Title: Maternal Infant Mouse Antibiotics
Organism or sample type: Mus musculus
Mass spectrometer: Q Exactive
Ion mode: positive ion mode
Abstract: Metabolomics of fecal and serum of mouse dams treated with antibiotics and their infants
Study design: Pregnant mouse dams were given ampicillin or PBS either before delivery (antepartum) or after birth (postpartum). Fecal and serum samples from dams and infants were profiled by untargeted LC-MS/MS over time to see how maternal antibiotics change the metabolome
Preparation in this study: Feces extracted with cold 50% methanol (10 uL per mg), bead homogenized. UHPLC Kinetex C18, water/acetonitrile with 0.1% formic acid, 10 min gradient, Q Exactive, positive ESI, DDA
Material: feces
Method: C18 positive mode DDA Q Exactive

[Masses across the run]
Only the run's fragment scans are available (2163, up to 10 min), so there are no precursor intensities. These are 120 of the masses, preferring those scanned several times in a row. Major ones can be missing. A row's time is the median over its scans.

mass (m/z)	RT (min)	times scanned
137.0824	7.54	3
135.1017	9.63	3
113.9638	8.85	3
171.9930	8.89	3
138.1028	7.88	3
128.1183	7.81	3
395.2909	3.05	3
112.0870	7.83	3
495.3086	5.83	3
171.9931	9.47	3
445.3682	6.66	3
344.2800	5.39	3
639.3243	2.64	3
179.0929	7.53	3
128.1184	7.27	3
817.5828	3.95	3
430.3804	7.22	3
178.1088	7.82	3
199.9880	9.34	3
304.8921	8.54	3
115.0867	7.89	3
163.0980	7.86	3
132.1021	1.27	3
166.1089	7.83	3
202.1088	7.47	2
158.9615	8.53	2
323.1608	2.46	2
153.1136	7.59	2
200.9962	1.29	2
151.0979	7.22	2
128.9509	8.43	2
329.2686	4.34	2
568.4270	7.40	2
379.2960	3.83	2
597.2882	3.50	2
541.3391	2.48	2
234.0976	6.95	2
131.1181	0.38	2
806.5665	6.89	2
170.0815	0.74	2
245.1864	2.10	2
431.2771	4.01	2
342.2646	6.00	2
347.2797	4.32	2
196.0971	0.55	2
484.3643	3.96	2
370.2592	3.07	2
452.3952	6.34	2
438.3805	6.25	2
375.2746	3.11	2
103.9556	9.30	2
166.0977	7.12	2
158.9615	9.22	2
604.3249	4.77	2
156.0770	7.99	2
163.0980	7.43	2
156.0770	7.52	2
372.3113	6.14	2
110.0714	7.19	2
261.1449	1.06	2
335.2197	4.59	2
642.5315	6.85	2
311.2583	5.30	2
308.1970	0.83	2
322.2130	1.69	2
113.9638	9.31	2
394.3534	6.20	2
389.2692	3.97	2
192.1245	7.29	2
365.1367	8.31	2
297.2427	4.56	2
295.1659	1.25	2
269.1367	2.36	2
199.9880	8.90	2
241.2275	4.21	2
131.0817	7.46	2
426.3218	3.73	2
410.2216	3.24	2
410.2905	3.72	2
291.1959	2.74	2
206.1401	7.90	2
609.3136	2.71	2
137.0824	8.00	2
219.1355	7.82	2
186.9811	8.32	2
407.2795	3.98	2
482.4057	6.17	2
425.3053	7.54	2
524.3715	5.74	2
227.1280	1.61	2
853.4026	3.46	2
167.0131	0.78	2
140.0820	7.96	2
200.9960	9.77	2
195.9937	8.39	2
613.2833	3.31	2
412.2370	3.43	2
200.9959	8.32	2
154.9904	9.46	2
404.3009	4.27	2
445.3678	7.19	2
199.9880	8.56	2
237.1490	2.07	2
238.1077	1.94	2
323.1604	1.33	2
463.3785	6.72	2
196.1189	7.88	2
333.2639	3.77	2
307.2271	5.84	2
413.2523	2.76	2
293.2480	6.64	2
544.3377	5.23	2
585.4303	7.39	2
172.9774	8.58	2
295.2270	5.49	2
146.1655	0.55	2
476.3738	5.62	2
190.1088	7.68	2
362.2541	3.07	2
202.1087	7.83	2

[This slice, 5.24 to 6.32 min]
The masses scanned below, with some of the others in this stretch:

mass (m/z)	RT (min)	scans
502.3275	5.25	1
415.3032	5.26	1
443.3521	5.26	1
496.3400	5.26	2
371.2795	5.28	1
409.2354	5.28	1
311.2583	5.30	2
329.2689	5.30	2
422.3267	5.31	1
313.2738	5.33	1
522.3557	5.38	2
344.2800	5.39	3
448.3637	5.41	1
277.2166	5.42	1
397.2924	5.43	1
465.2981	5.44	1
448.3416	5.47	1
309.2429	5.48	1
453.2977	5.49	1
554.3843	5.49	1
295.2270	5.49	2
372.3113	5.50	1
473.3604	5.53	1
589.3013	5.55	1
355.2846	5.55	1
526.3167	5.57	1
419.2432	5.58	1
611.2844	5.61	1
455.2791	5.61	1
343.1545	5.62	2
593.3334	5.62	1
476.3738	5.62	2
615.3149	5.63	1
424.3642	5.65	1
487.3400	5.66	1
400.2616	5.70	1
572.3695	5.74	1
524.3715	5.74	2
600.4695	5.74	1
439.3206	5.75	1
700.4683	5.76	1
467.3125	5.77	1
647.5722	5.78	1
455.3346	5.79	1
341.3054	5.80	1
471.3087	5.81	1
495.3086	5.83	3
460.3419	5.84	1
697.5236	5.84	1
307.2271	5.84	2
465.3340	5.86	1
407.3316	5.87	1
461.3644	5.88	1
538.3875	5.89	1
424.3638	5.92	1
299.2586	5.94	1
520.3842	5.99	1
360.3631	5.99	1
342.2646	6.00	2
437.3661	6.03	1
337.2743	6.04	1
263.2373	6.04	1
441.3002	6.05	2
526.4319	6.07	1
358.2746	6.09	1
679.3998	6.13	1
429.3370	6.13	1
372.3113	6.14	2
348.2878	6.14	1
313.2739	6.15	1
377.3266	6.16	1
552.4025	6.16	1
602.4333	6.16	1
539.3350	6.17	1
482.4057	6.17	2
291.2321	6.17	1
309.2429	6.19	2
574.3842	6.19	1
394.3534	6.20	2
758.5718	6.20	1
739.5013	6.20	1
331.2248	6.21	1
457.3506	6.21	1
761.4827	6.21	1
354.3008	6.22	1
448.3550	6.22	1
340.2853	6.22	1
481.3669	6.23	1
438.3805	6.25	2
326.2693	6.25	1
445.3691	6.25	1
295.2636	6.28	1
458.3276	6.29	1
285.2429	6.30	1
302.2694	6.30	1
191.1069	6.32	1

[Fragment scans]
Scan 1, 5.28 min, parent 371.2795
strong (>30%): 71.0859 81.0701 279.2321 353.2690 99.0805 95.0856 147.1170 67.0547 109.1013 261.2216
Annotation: Probably MG 18:2;O, C21H38O5, as [M+H]+. (p = 0.70).
Annotated peaks:
- m/z 353.2690 C21H37O4+ loss of H2O
- m/z 279.2321 C18H31O2+ loss of C3H8O3
- m/z 261.2216 C18H29O+
- m/z 147.1170 C11H15+
- m/z 109.1013 C8H13+
- m/z 99.0805 C6H11O+
- m/z 95.0856 C7H11+
- m/z 81.0701 C6H9+
- m/z 71.0859 C5H11+
- m/z 67.0547 C5H7+

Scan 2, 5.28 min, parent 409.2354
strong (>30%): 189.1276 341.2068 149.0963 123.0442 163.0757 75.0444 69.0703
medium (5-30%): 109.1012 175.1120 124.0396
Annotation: Comes out with scan 1, and together they fit one molecule, C21H38O5, as [M+H]+ there and [M+K]+ here. Tentatively the lipid MG 18:2;O (C21H38O5, [M+K]+). This ion alone may not settle the call. (p = 0.63).
Annotated peaks:
- m/z 189.1276 C13H17O+
- m/z 175.1120 C12H15O+
- m/z 163.0757 C10H11O2+
- m/z 149.0963 C10H13O+
- m/z 123.0442 C7H7O2+
- m/z 109.1012 C8H13+
- m/z 75.0444 C3H7O2+
- m/z 69.0703 C5H9+

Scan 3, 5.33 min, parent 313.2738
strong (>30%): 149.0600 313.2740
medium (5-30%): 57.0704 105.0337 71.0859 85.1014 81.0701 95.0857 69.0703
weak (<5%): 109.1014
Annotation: Composition C19H37O3+; not identified further.

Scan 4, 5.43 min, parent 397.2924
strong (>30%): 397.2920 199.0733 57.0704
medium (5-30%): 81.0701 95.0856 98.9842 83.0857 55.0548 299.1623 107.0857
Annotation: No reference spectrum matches. No formula scored well. Low-mass fragments fit 107.0857 C8H11+, 95.0856 C7H11+, 83.0857 C6H11+, 81.0701 C6H9+, 57.0704 C4H9+, 55.0548 C4H7+.

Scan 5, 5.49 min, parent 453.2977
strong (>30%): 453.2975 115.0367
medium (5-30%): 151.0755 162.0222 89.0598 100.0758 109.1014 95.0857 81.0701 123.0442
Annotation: Tentative composition C22H46O7P+. This ion alone may not settle the call. (p = 0.63).
Annotated peaks:
- m/z 453.2975 C22H46O7P+ precursor
- m/z 151.0755 C9H11O2+
- m/z 123.0442 C7H7O2+
- m/z 109.1014 C8H13+
- m/z 95.0857 C7H11+
- m/z 89.0598 C4H9O2+
- m/z 81.0701 C6H9+

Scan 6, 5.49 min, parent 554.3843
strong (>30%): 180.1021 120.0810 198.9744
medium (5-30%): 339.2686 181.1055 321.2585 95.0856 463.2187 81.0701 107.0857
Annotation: [M+H]+ of C34H51NO5; a weak lead is COC(=O)C(Cc1ccccc1)NC(=O)CCC(C)C1CCC2C3C(O)CC4CC(O)CCC4(C)C3CCC12C or something close to it. (p = 0.52). Class: Steroids and steroid derivatives.
Candidates for C34H51NO5 [M+H]+, with the chance of each:
- COC(=O)C(Cc1ccccc1)NC(=O)CCC(C)C1CCC2C3C(O)CC4CC(O)CCC4(C)C3CCC12C 10%
- COC(=O)C(Cc1ccccc1)NC(=O)CCC(C)C1CCC2C3CC(O)C4CC(O)CCC4(C)C3CCC12C 9%
- COC(=O)C(Cc1ccccc1)NC(=O)CCC(C)C1CCC2C3CCC4CC(O)CCC4(C)C3CC(O)C12C (in silico) 5%
- not listed 76%
Annotated peaks:
- m/z 339.2686 C24H35O+
- m/z 321.2585 C24H33+
- m/z 180.1021 C10H14NO2+
- m/z 120.0810 C8H10N+
- m/z 107.0857 C8H11+
- m/z 95.0856 C7H11+
- m/z 81.0701 C6H9+

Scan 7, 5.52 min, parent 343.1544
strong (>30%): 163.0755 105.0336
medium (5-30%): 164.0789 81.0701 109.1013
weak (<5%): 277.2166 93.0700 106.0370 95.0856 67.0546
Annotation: Tentatively Di(propylene glycol) dibenzoate, CC(COCC(C)OC(=O)c1ccccc1)OC(=O)c1ccccc1 (C20H22O5, [M+H]+). (p = 0.58). Class: Benzene and substituted derivatives.
Candidates for C20H22O5 [M+H]+, with the chance of each:
- Di(propylene glycol) dibenzoate, CC(COCC(C)OC(=O)c1ccccc1)OC(=O)c1ccccc1 58%
- 2-(2-benzoyloxypropoxy)propyl benzoate, CC(COC(=O)c1ccccc1)OCC(C)OC(=O)c1ccccc1 11%
- 3-(3-benzoyloxypropoxy)propyl benzoate, O=C(OCCCOCCCOC(=O)c1ccccc1)c1ccccc1 10%
- 2-(1-benzoyloxypropan-2-yloxy)propyl benzoate, CC(COC(=O)c1ccccc1)OC(C)COC(=O)c1ccccc1 9%
- not listed 12%
Annotated peaks:
- m/z 163.0755 C10H11O2+
- m/z 109.1013 C8H13+
- m/z 105.0336 C7H5O+
- m/z 95.0856 C7H11+
- m/z 93.0700 C7H9+
- m/z 81.0701 C6H9+
- m/z 67.0546 C5H7+

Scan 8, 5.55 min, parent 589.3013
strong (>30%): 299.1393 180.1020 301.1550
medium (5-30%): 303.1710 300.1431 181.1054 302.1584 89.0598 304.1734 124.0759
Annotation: [M+H]+ of C33H40N4O6; a weak lead is C=CC1=C(C)C(Cc2[nH]c(Cc3[nH]c(C=C4NC(=O)C(C)=C4CC)c(C)c3CCC(=O)O)c(CCC(=O)O)c2C)NC1=O or something close to it. (p = 0.51). Class: Tetrapyrroles and derivatives.
Annotated peaks:
- m/z 303.1710 C17H23N2O3+
- m/z 301.1550 C17H21N2O3+
- m/z 299.1393 C17H19N2O3+
- m/z 180.1020 C10H14NO2+
- m/z 124.0759 C7H10NO+

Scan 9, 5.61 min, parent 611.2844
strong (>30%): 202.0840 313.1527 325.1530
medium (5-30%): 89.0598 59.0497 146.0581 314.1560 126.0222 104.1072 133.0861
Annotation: Appears at about the same time as scan 8, and together they fit one molecule, C33H40N4O6, as [M+H]+ there and [M+Na]+ here. So this ion is probably C33H40N4NaO6+.
Annotated peaks:
- m/z 325.1530 C17H22N2NaO3+
- m/z 313.1527 C16H22N2NaO3+
- m/z 202.0840 C10H13NNaO2+
- m/z 146.0581 C7H9NNaO+
- m/z 104.1072 C5H14NO+
- m/z 59.0497 C3H7O+

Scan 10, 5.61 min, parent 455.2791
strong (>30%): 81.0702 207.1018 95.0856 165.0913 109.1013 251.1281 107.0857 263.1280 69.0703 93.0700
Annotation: Tentative composition C28H39O5+. (p = 0.69).
Annotated peaks:
- m/z 263.1280 C15H19O4+
- m/z 251.1281 C14H19O4+
- m/z 207.1018 C12H15O3+
- m/z 165.0913 C10H13O2+
- m/z 109.1013 C8H13+
- m/z 107.0857 C8H11+
- m/z 95.0856 C7H11+
- m/z 93.0700 C7H9+
- m/z 81.0702 C6H9+
- m/z 69.0703 C5H9+

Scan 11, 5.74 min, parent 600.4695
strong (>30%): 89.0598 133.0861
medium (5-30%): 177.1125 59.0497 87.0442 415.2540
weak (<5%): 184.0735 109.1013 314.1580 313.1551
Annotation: [M+NH4]+ of C30H62O10; probably Polidocanol, CCCCCCCCCCCCOCCOCCOCCOCCOCCOCCOCCOCCOCCO or a near isomer. (p = 0.82). Class: Organooxygen compounds.
Annotated peaks:
- m/z 415.2540 C18H39O10+
- m/z 177.1125 C8H17O4+
- m/z 133.0861 C6H13O3+
- m/z 109.1013 C8H13+
- m/z 89.0598 C4H9O2+
- m/z 87.0442 C4H7O2+
- m/z 59.0497 C3H7O+

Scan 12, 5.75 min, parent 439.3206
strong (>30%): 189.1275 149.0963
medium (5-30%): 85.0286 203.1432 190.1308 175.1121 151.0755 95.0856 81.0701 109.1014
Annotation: Ion C29H43O3+, likely [M+H]+ of C29H42O3; structure open. (p = 0.85).
Candidates for C29H42O3 [M+H]+, with the chance of each:
- CC(=CCCC(C)=CCCC1(C)CCc2c(C)cc(C)c(C)c2O1)CCC=C(C)C(=O)O (in silico) 6%
- CC(=CCCC(C)=CCCC1(C)CCc2c(C)c(O)c(C)c(C)c2O1)CCC=C1COC1 4%
- not listed 90%
Annotated peaks:
- m/z 203.1432 C14H19O+
- m/z 189.1275 C13H17O+
- m/z 175.1121 C12H15O+
- m/z 151.0755 C9H11O2+
- m/z 149.0963 C10H13O+
- m/z 109.1014 C8H13+
- m/z 95.0856 C7H11+
- m/z 85.0286 C4H5O2+
- m/z 81.0701 C6H9+

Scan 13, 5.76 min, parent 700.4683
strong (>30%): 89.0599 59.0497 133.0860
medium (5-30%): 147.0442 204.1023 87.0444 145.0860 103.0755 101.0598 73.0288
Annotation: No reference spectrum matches. Candidate ion formulas, none certain: C34H72NO9P2+ 0.16. Low-mass fragments fit 145.0860 C7H13O3+, 133.0860 C6H13O3+, 103.0755 C5H11O2+, 101.0598 C5H9O2+, 89.0599 C4H9O2+, 87.0444 C4H7O2+, 73.0288 C3H5O2+, 59.0497 C3H7O+. Possible markers: 133.0860 (polyethylene glycol unit), 89.0599 (polyethylene glycol unit).

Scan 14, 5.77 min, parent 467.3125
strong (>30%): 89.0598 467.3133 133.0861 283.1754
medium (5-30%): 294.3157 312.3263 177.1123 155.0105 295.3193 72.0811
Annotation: Tentative composition C28H44NaO4+. This ion alone may not settle the call. (p = 0.71)

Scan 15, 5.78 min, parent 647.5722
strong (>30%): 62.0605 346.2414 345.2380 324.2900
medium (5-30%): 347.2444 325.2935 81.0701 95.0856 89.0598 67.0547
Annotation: Tentative composition C40H75N2O4+.

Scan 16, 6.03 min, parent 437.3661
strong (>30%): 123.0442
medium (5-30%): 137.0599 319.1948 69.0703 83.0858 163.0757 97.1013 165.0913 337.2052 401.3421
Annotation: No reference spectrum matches. No formula scored well. Low-mass fragments fit 165.0913 C10H13O2+, 137.0599 C8H9O2+, 123.0442 C7H7O2+, 97.1013 C7H13+, 83.0858 C6H11+, 69.0703 C5H9+.

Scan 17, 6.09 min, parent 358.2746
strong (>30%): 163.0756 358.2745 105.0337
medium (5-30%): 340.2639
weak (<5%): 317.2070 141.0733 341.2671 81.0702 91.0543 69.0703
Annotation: C23H36NO2+ fits the precursor's mass; [M+H]+ of C23H35NO2. Structure not assigned.
Annotated peaks:
- m/z 358.2745 C23H36NO2+ precursor
- m/z 340.2639 C23H34NO+ loss of H2O
- m/z 163.0756 C10H11O2+
- m/z 105.0337 C7H5O+

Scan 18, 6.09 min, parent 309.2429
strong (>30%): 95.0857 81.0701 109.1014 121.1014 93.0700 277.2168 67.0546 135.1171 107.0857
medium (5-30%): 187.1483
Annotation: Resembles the [M+H]+ spectrum of FA 18:3 methyl ester (m/z 293.2475); the precursor differs by +O. (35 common, 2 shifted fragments) Formula C19H32O3, [M+H]+. Suggests an extra oxygen (hydroxylated or oxidized form). Treat the relationship as a lead only.
Annotated peaks:
- m/z 277.2168 C18H29O2+ loss of CH4O
- m/z 135.1171 C10H15+
- m/z 109.1014 C8H13+
- m/z 107.0857 C8H11+
- m/z 95.0857 C7H11+
- m/z 93.0700 C7H9+
- m/z 81.0701 C6H9+
- m/z 67.0546 C5H7+

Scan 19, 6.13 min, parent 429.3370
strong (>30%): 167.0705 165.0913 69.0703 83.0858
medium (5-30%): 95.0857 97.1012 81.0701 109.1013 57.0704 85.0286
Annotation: Composition C28H45O3+; not identified further. (p = 0.99).
Annotated peaks:
- m/z 167.0705 C9H11O3+
- m/z 165.0913 C10H13O2+
- m/z 109.1013 C8H13+
- m/z 97.1012 C7H13+
- m/z 95.0857 C7H11+
- m/z 85.0286 C4H5O2+
- m/z 83.0858 C6H11+
- m/z 81.0701 C6H9+
- m/z 69.0703 C5H9+
- m/z 57.0704 C4H9+

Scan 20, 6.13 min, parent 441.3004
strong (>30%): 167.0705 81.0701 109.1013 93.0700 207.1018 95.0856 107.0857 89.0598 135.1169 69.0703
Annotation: Composition C28H41O4+; not identified further. (p = 0.99). Class: Prenol lipids.
Annotated peaks:
- m/z 207.1018 C12H15O3+
- m/z 167.0705 C9H11O3+
- m/z 135.1169 C10H15+
- m/z 109.1013 C8H13+
- m/z 107.0857 C8H11+
- m/z 95.0856 C7H11+
- m/z 93.0700 C7H9+
- m/z 81.0701 C6H9+
- m/z 69.0703 C5H9+

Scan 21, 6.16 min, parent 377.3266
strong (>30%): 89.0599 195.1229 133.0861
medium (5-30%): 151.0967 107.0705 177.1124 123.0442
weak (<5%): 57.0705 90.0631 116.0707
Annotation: [M+H]+ of C21H44O5; a weak lead is 2-[2-[2-(2-tridecoxyethoxy)ethoxy]ethoxy]ethanol, CCCCCCCCCCCCCOCCOCCOCCOCCO or something close to it. (p = 0.60). Class: Organooxygen compounds.
Annotated peaks:
- m/z 195.1229 C8H19O5+
- m/z 151.0967 C6H15O4+
- m/z 107.0705 C4H11O3+
- m/z 57.0705 C4H9+

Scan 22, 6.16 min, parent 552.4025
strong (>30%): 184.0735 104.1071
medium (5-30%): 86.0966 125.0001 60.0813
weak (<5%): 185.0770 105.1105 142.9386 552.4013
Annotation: LPC 20:0, C28H58NO7P, [M+H]+; lysophosphatidylcholine by its class-specific fragments.
Annotated peaks:
- m/z 552.4013 C28H59NO7P+ precursor
- m/z 184.0735 C5H15NO4P+
- m/z 125.0001 C2H6O4P+
- m/z 104.1071 C5H14NO+
- m/z 86.0966 C5H12N+
- m/z 60.0813 C3H10N+

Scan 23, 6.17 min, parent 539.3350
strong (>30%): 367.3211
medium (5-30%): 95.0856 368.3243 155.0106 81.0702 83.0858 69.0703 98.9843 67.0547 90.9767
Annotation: Tentatively the lipid LPG 20:1 (C26H51O9P, [M+H]+). (p = 0.67).
Annotated peaks:
- m/z 367.3211 C23H43O3+
- m/z 155.0106 C3H8O5P+
- m/z 98.9843 H4O4P+
- m/z 95.0856 C7H11+
- m/z 83.0858 C6H11+
- m/z 81.0702 C6H9+
- m/z 69.0703 C5H9+
- m/z 67.0547 C5H7+

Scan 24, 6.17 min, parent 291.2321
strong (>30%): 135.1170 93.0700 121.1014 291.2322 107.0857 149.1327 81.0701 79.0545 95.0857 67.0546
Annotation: Appears at about the same time as scan 18, and the two masses fit one molecule, C19H32O3, as [M+H]+ there and [M+H-H2O]+ here. That would make the ion C19H31O2+.
Annotated peaks:
- m/z 291.2322 C19H31O2+ precursor
- m/z 149.1327 C11H17+
- m/z 135.1170 C10H15+
- m/z 107.0857 C8H11+
- m/z 95.0857 C7H11+
- m/z 93.0700 C7H9+
- m/z 81.0701 C6H9+
- m/z 79.0545 C6H7+
- m/z 67.0546 C5H7+

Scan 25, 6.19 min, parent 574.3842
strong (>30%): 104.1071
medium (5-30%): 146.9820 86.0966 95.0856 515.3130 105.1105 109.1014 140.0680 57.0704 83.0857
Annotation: Appears at about the same time as scan 22, and the two masses fit one molecule, C28H58NO7P, as [M+H]+ there and [M+Na]+ here. C28H58NO7P, [M+Na]+: LPC 20:0 or an isomer (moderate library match). (lysophosphatidylcholine).
Annotated peaks:
- m/z 515.3130 C25H49NaO7P+ loss of C3H9N
- m/z 146.9820 C2H5NaO4P+
- m/z 109.1014 C8H13+
- m/z 104.1071 C5H14NO+
- m/z 95.0856 C7H11+
- m/z 86.0966 C5H12N+
- m/z 83.0857 C6H11+
- m/z 57.0704 C4H9+

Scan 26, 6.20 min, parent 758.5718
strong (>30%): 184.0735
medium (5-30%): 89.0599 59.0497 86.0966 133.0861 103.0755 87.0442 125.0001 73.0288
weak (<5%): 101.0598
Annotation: [M+H]+ of PC 34:2, C42H80NO8P (rule-based lipid annotation).
Annotated peaks:
- m/z 184.0735 C5H15NO4P+
- m/z 125.0001 C2H6O4P+
- m/z 103.0755 C5H11O2+
- m/z 87.0442 C4H7O2+
- m/z 86.0966 C5H12N+
- m/z 73.0288 C3H5O2+
- m/z 59.0497 C3H7O+

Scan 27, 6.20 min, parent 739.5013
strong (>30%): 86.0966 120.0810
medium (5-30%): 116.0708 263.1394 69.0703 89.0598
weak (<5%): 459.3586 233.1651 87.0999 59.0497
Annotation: Ion C42H67N4O7+, likely [M+H]+ of C42H66N4O7; structure open. (p = 0.91). Class: Carboxylic acids and derivatives.
Candidates for C42H66N4O7 [M+H]+, with the chance of each:
- CCCCCC=CCC=CCCCCCCCC(=O)NC(C(=O)NC(C(=O)NC(Cc1ccccc1)C(=O)N1CCCC1C(=O)O)C(C)CC)C(C)O (in silico) 18%
- not listed 82%
Annotated peaks:
- m/z 459.3586 C28H47N2O3+
- m/z 263.1394 C14H19N2O3+
- m/z 233.1651 C14H21N2O+
- m/z 120.0810 C8H10N+
- m/z 116.0708 C5H10NO2+
- m/z 86.0966 C5H12N+
- m/z 69.0703 C5H9+
- m/z 59.0497 C3H7O+

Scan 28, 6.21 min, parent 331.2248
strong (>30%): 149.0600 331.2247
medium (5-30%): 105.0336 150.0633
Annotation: Elutes with scan 18, and together they fit one molecule, C19H32O3, as [M+H]+ there and [M+Na]+ here. That would make the ion C19H32NaO3+.
Annotated peaks:
- m/z 331.2247 C19H32NaO3+ precursor
- m/z 149.0600 C9H9O2+
- m/z 105.0336 C7H5O+

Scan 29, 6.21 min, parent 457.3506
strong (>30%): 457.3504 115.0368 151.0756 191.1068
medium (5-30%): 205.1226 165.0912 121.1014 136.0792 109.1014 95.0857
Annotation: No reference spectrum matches. No formula scored well. Low-mass fragments fit 165.0912 C10H13O2+, 151.0756 C9H11O2+, 109.1014 C8H13+, 95.0857 C7H11+.

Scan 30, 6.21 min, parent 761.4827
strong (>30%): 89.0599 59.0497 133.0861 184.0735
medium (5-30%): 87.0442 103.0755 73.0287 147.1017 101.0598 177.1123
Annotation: Comes out with scan 27, and together they fit one molecule, C42H66N4O7, as [M+H]+ there and [M+Na]+ here. Going by this scan only: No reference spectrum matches. No formula scored well. Low-mass fragments fit 147.1017 C7H15O3+, 133.0861 C6H13O3+, 103.0755 C5H11O2+, 101.0598 C5H9O2+, 89.0599 C4H9O2+, 87.0442 C4H7O2+, 73.0287 C3H5O2+, 59.0497 C3H7O+. Possible markers: 133.0861 (polyethylene glycol unit), 89.0599 (polyethylene glycol unit).

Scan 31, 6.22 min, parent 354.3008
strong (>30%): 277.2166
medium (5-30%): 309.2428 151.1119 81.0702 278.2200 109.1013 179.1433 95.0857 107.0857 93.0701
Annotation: Composition C21H40NO3+; not identified further. (p = 0.96).
Annotated peaks:
- m/z 309.2428 C19H33O3+ loss of C2H7N
- m/z 277.2166 C18H29O2+
- m/z 179.1433 C12H19O+
- m/z 151.1119 C10H15O+
- m/z 109.1013 C8H13+
- m/z 107.0857 C8H11+
- m/z 95.0857 C7H11+
- m/z 93.0701 C7H9+
- m/z 81.0702 C6H9+

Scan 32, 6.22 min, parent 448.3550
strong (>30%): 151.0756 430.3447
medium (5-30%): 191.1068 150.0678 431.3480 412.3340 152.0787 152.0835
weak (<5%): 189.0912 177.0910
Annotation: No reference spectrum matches. Candidate ion formulas, none certain: C24H51NO4P+ 0.50; C26H46N3O3+ 0.12. Precursor loses H2O to 430.3447. Low-mass fragments fit 151.0756 C9H11O2+.

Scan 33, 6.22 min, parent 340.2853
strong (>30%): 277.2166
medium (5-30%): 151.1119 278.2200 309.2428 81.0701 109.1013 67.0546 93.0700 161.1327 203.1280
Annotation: Composition C20H38NO3+; not identified further. (p = 0.99).
Annotated peaks:
- m/z 309.2428 C19H33O3+ loss of CH5N
- m/z 277.2166 C18H29O2+
- m/z 161.1327 C12H17+
- m/z 151.1119 C10H15O+
- m/z 109.1013 C8H13+
- m/z 93.0700 C7H9+
- m/z 81.0701 C6H9+
- m/z 67.0546 C5H7+

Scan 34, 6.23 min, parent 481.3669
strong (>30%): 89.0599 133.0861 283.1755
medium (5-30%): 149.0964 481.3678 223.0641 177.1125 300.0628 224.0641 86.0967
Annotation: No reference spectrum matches. No formula scored well. Low-mass fragments fit 149.0964 C10H13O+, 133.0861 C6H13O3+, 89.0599 C4H9O2+, 86.0967 C5H12N+. Possible markers: 133.0861 (polyethylene glycol unit), 89.0599 (polyethylene glycol unit).

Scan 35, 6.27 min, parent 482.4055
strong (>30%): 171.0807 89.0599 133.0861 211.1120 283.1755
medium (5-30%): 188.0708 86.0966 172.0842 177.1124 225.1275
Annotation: Ion C25H56NO7+, likely [M+NH4]+ of C25H52O7; structure open. (p = 0.83). Class: Organooxygen compounds. A better scan would help confirm this.
Candidates for C25H52O7 [M+NH4]+, with the chance of each:
- CCCCCCCCCCCCCOCCOCCOCCOCCOCCOCCO 22%
- CCCCCCCCCCCC(C)OCCOCCOCCOCCOCCOCCO (in silico) 6%
- not listed 72%
Annotated peaks:
- m/z 283.1755 C12H27O7+

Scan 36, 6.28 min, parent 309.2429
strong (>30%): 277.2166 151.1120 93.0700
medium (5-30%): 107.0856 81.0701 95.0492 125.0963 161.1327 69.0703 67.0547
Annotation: Composition C19H33O3+; not identified further. (p = 1.00). Class: Fatty Acyls.
Annotated peaks:
- m/z 277.2166 C18H29O2+ loss of CH4O
- m/z 161.1327 C12H17+
- m/z 151.1120 C10H15O+
- m/z 125.0963 C8H13O+
- m/z 107.0856 C8H11+
- m/z 95.0492 C6H7O+
- m/z 93.0700 C7H9+
- m/z 81.0701 C6H9+
- m/z 69.0703 C5H9+
- m/z 67.0547 C5H7+

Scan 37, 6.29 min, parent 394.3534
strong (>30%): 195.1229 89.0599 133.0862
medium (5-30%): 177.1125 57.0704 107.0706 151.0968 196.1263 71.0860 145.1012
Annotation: Comes out with scan 21, and together they fit one molecule, C21H44O5, as [M+H]+ there and [M+NH4]+ here. The ion is then C21H48NO5+.
Candidates for C21H44O5 [M+NH4]+, with the chance of each:
- 2-[2-[2-(2-tridecoxyethoxy)ethoxy]ethoxy]ethanol, CCCCCCCCCCCCCOCCOCCOCCOCCO 13%
- 2-[2-[2-(2-tridecan-7-yloxyethoxy)ethoxy]ethoxy]ethanol, CCCCCCC(CCCCCC)OCCOCCOCCOCCO 6%
- CCCCCCCCCCCC(C)OCCOCCOCCOCCO (in silico) 4%
- not listed 77%
Annotated peaks:
- m/z 195.1229 C8H19O5+
- m/z 151.0968 C6H15O4+
- m/z 145.1012 C11H13+
- m/z 107.0706 C4H11O3+
- m/z 71.0860 C5H11+
- m/z 57.0704 C4H9+

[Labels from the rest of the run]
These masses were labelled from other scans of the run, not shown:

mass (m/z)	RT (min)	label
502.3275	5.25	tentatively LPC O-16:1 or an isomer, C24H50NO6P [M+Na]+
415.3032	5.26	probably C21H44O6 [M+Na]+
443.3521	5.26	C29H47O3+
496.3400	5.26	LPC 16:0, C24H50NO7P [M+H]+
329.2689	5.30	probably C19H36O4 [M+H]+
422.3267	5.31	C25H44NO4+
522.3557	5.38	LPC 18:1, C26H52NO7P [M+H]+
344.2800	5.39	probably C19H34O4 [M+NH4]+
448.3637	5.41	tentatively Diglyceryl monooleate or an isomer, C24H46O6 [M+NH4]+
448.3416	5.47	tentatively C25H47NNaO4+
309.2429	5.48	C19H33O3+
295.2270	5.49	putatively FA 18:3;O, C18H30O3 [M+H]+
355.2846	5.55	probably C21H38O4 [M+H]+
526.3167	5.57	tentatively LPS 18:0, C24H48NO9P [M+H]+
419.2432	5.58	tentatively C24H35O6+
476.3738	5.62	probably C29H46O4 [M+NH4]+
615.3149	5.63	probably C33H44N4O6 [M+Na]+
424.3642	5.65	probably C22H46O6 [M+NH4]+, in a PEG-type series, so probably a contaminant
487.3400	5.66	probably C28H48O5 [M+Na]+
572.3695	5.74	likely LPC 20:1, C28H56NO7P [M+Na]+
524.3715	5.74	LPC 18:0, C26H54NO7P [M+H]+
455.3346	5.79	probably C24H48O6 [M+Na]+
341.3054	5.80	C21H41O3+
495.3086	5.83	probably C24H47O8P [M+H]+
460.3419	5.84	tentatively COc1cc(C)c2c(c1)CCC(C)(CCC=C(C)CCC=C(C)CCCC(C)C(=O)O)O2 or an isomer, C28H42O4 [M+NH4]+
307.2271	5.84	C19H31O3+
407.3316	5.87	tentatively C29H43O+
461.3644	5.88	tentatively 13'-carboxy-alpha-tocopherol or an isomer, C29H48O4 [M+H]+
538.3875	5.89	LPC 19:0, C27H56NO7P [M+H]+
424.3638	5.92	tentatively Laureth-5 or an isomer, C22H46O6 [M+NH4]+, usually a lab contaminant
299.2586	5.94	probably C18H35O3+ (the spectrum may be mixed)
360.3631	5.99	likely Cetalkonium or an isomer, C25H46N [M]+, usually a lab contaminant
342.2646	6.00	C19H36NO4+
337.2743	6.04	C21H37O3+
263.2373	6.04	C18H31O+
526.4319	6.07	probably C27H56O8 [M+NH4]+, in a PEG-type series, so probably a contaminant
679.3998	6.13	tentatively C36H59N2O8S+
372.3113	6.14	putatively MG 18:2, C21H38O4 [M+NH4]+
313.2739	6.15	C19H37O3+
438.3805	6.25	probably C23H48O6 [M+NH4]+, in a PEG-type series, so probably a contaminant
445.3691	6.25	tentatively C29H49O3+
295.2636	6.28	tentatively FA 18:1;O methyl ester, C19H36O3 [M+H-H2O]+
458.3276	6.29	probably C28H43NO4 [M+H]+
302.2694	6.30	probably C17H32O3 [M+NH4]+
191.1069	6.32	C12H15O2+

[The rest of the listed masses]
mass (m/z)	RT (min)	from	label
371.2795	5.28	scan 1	likely MG 18:2;O, C21H38O5 [M+H]+
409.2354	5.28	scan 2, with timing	probably [M+K]+ of the molecule that gives 371.2795 (likely MG 18:2;O)
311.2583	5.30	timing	probably [M+H-H2O]+ of the molecule that gives 329.2689 (C19H36O4)
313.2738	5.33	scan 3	probably C19H37O3+
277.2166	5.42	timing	probably [M+H-H2O]+ of the molecule that gives 295.2270 (putatively FA 18:3;O)
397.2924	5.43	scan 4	unknown
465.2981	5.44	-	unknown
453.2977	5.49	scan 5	tentatively C22H46O7P+
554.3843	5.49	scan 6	tentatively COC(=O)C(Cc1ccccc1)NC(=O)CCC(C)C1CCC2C3C(O)CC4CC(O)CCC4(C)C3CCC12C or an isomer, C34H51NO5 [M+H]+
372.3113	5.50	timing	probably [M+NH4]+ of the molecule that gives 355.2846 (C21H38O4)
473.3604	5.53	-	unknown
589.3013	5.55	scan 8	tentatively C=CC1=C(C)C(Cc2[nH]c(Cc3[nH]c(C=C4NC(=O)C(C)=C4CC)c(C)c3CCC(=O)O)c(CCC(=O)O)c2C)NC1=O or an isomer, C33H40N4O6 [M+H]+
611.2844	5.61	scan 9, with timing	probably [M+Na]+ of the molecule that gives 589.3013 (C33H40N4O6)
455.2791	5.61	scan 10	tentatively C28H39O5+
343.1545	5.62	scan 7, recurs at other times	tentatively Di(propylene glycol) dibenzoate, C20H22O5 [M+H]+, usually a lab contaminant (perhaps background, or a peak's tail)
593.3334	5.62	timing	probably [M+H]+ of the molecule that gives 615.3149 (C33H44N4O6)
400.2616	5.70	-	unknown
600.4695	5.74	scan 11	likely Polidocanol or an isomer, C30H62O10 [M+NH4]+, usually a lab contaminant
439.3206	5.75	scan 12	probably C29H42O3 [M+H]+
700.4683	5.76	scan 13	unknown
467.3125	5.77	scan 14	tentatively C28H44NaO4+
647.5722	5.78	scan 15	tentatively C40H75N2O4+
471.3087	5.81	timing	probably [M+K]+ of the molecule that gives 455.3346 (C24H48O6)
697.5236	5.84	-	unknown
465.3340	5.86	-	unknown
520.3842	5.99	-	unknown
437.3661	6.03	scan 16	unknown
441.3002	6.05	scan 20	C28H41O4+
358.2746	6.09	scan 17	probably C23H35NO2 [M+H]+
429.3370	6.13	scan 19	C28H45O3+
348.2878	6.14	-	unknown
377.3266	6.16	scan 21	tentatively 2-[2-[2-(2-tridecoxyethoxy)ethoxy]ethoxy]ethanol or an isomer, C21H44O5 [M+H]+, usually a lab contaminant
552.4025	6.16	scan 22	LPC 20:0, C28H58NO7P [M+H]+
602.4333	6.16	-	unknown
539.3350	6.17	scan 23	tentatively LPG 20:1, C26H51O9P [M+H]+
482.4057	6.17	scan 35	probably C25H52O7 [M+NH4]+, in a PEG-type series, so probably a contaminant
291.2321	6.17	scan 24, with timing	probably [M+H-H2O]+ of the molecule that gives 309.2429 (C19H32O3)
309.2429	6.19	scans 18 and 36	probably C19H32O3 [M+H]+
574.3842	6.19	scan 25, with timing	probably [M+Na]+ of the molecule that gives 552.4025 (LPC 20:0)
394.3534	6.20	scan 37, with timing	probably [M+NH4]+ of the molecule that gives 377.3266 (C21H44O5), usually a lab contaminant
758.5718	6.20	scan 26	PC 34:2, C42H80NO8P [M+H]+
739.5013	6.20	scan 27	probably C42H66N4O7 [M+H]+
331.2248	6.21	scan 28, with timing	probably [M+Na]+ of the molecule that gives 309.2429 (C19H32O3)
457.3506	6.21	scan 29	unknown
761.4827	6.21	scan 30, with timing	probably [M+Na]+ of the molecule that gives 739.5013 (C42H66N4O7)
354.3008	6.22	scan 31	C21H40NO3+
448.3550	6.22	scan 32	unknown
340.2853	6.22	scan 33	C20H38NO3+
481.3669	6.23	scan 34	unknown
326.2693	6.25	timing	probably [M+NH4]+ of the molecule that gives 309.2429 (C19H32O3)
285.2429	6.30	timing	probably [M+H]+ of the molecule that gives 302.2694 (C17H32O3)

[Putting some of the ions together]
- At 5.28 min, 2 masses probably come from one molecule, likely MG 18:2;O (C21H38O5): 371.2795 [M+H]+ and 409.2354 [M+K]+.
- At 5.30 min, 2 masses probably come from one molecule, C19H36O4: 329.2689 [M+H]+ and 311.2583 [M+H-H2O]+.
- At 5.49 min, 2 masses probably come from one molecule, putatively FA 18:3;O (C18H30O3): 295.2270 [M+H]+ and 277.2166 [M+H-H2O]+.
- At 5.55 min, 2 masses probably come from one molecule, tentatively C=CC1=C(C)C(Cc2[nH]c(Cc3[nH]c(C=C4NC(=O)C(C)=C4CC)c(C)c3CCC(=O)O)c(CCC(=O)O)c2C)NC1=O or an isomer (C33H40N4O6): 589.3013 [M+H]+ and 611.2844 [M+Na]+.
- At 5.55 min, 2 masses probably come from one molecule, C21H38O4: 355.2846 [M+H]+ and 372.3113 [M+NH4]+.
- At 5.63 min, 2 masses probably come from one molecule, C33H44N4O6: 615.3149 [M+Na]+ and 593.3334 [M+H]+.
- At 5.79 min, 2 masses probably come from one molecule, C24H48O6: 455.3346 [M+Na]+ and 471.3087 [M+K]+.
- At 6.16 min, 2 masses probably come from one molecule, tentatively 2-[2-[2-(2-tridecoxyethoxy)ethoxy]ethoxy]ethanol or an isomer (C21H44O5), usually a lab contaminant: 377.3266 [M+H]+ and 394.3534 [M+NH4]+.
- At 6.16 min, 2 masses probably come from one molecule, LPC 20:0 (C28H58NO7P): 552.4025 [M+H]+ and 574.3842 [M+Na]+.
- At 6.19 min, 4 masses probably come from one molecule, C19H32O3: 309.2429 [M+H]+, 331.2248 [M+Na]+, 326.2693 [M+NH4]+ and 291.2321 [M+H-H2O]+.
- At 6.20 min, 2 masses probably come from one molecule, C42H66N4O7: 739.5013 [M+H]+ and 761.4827 [M+Na]+.
- At 6.30 min, 2 masses probably come from one molecule, C17H32O3: 302.2694 [M+NH4]+ and 285.2429 [M+H]+.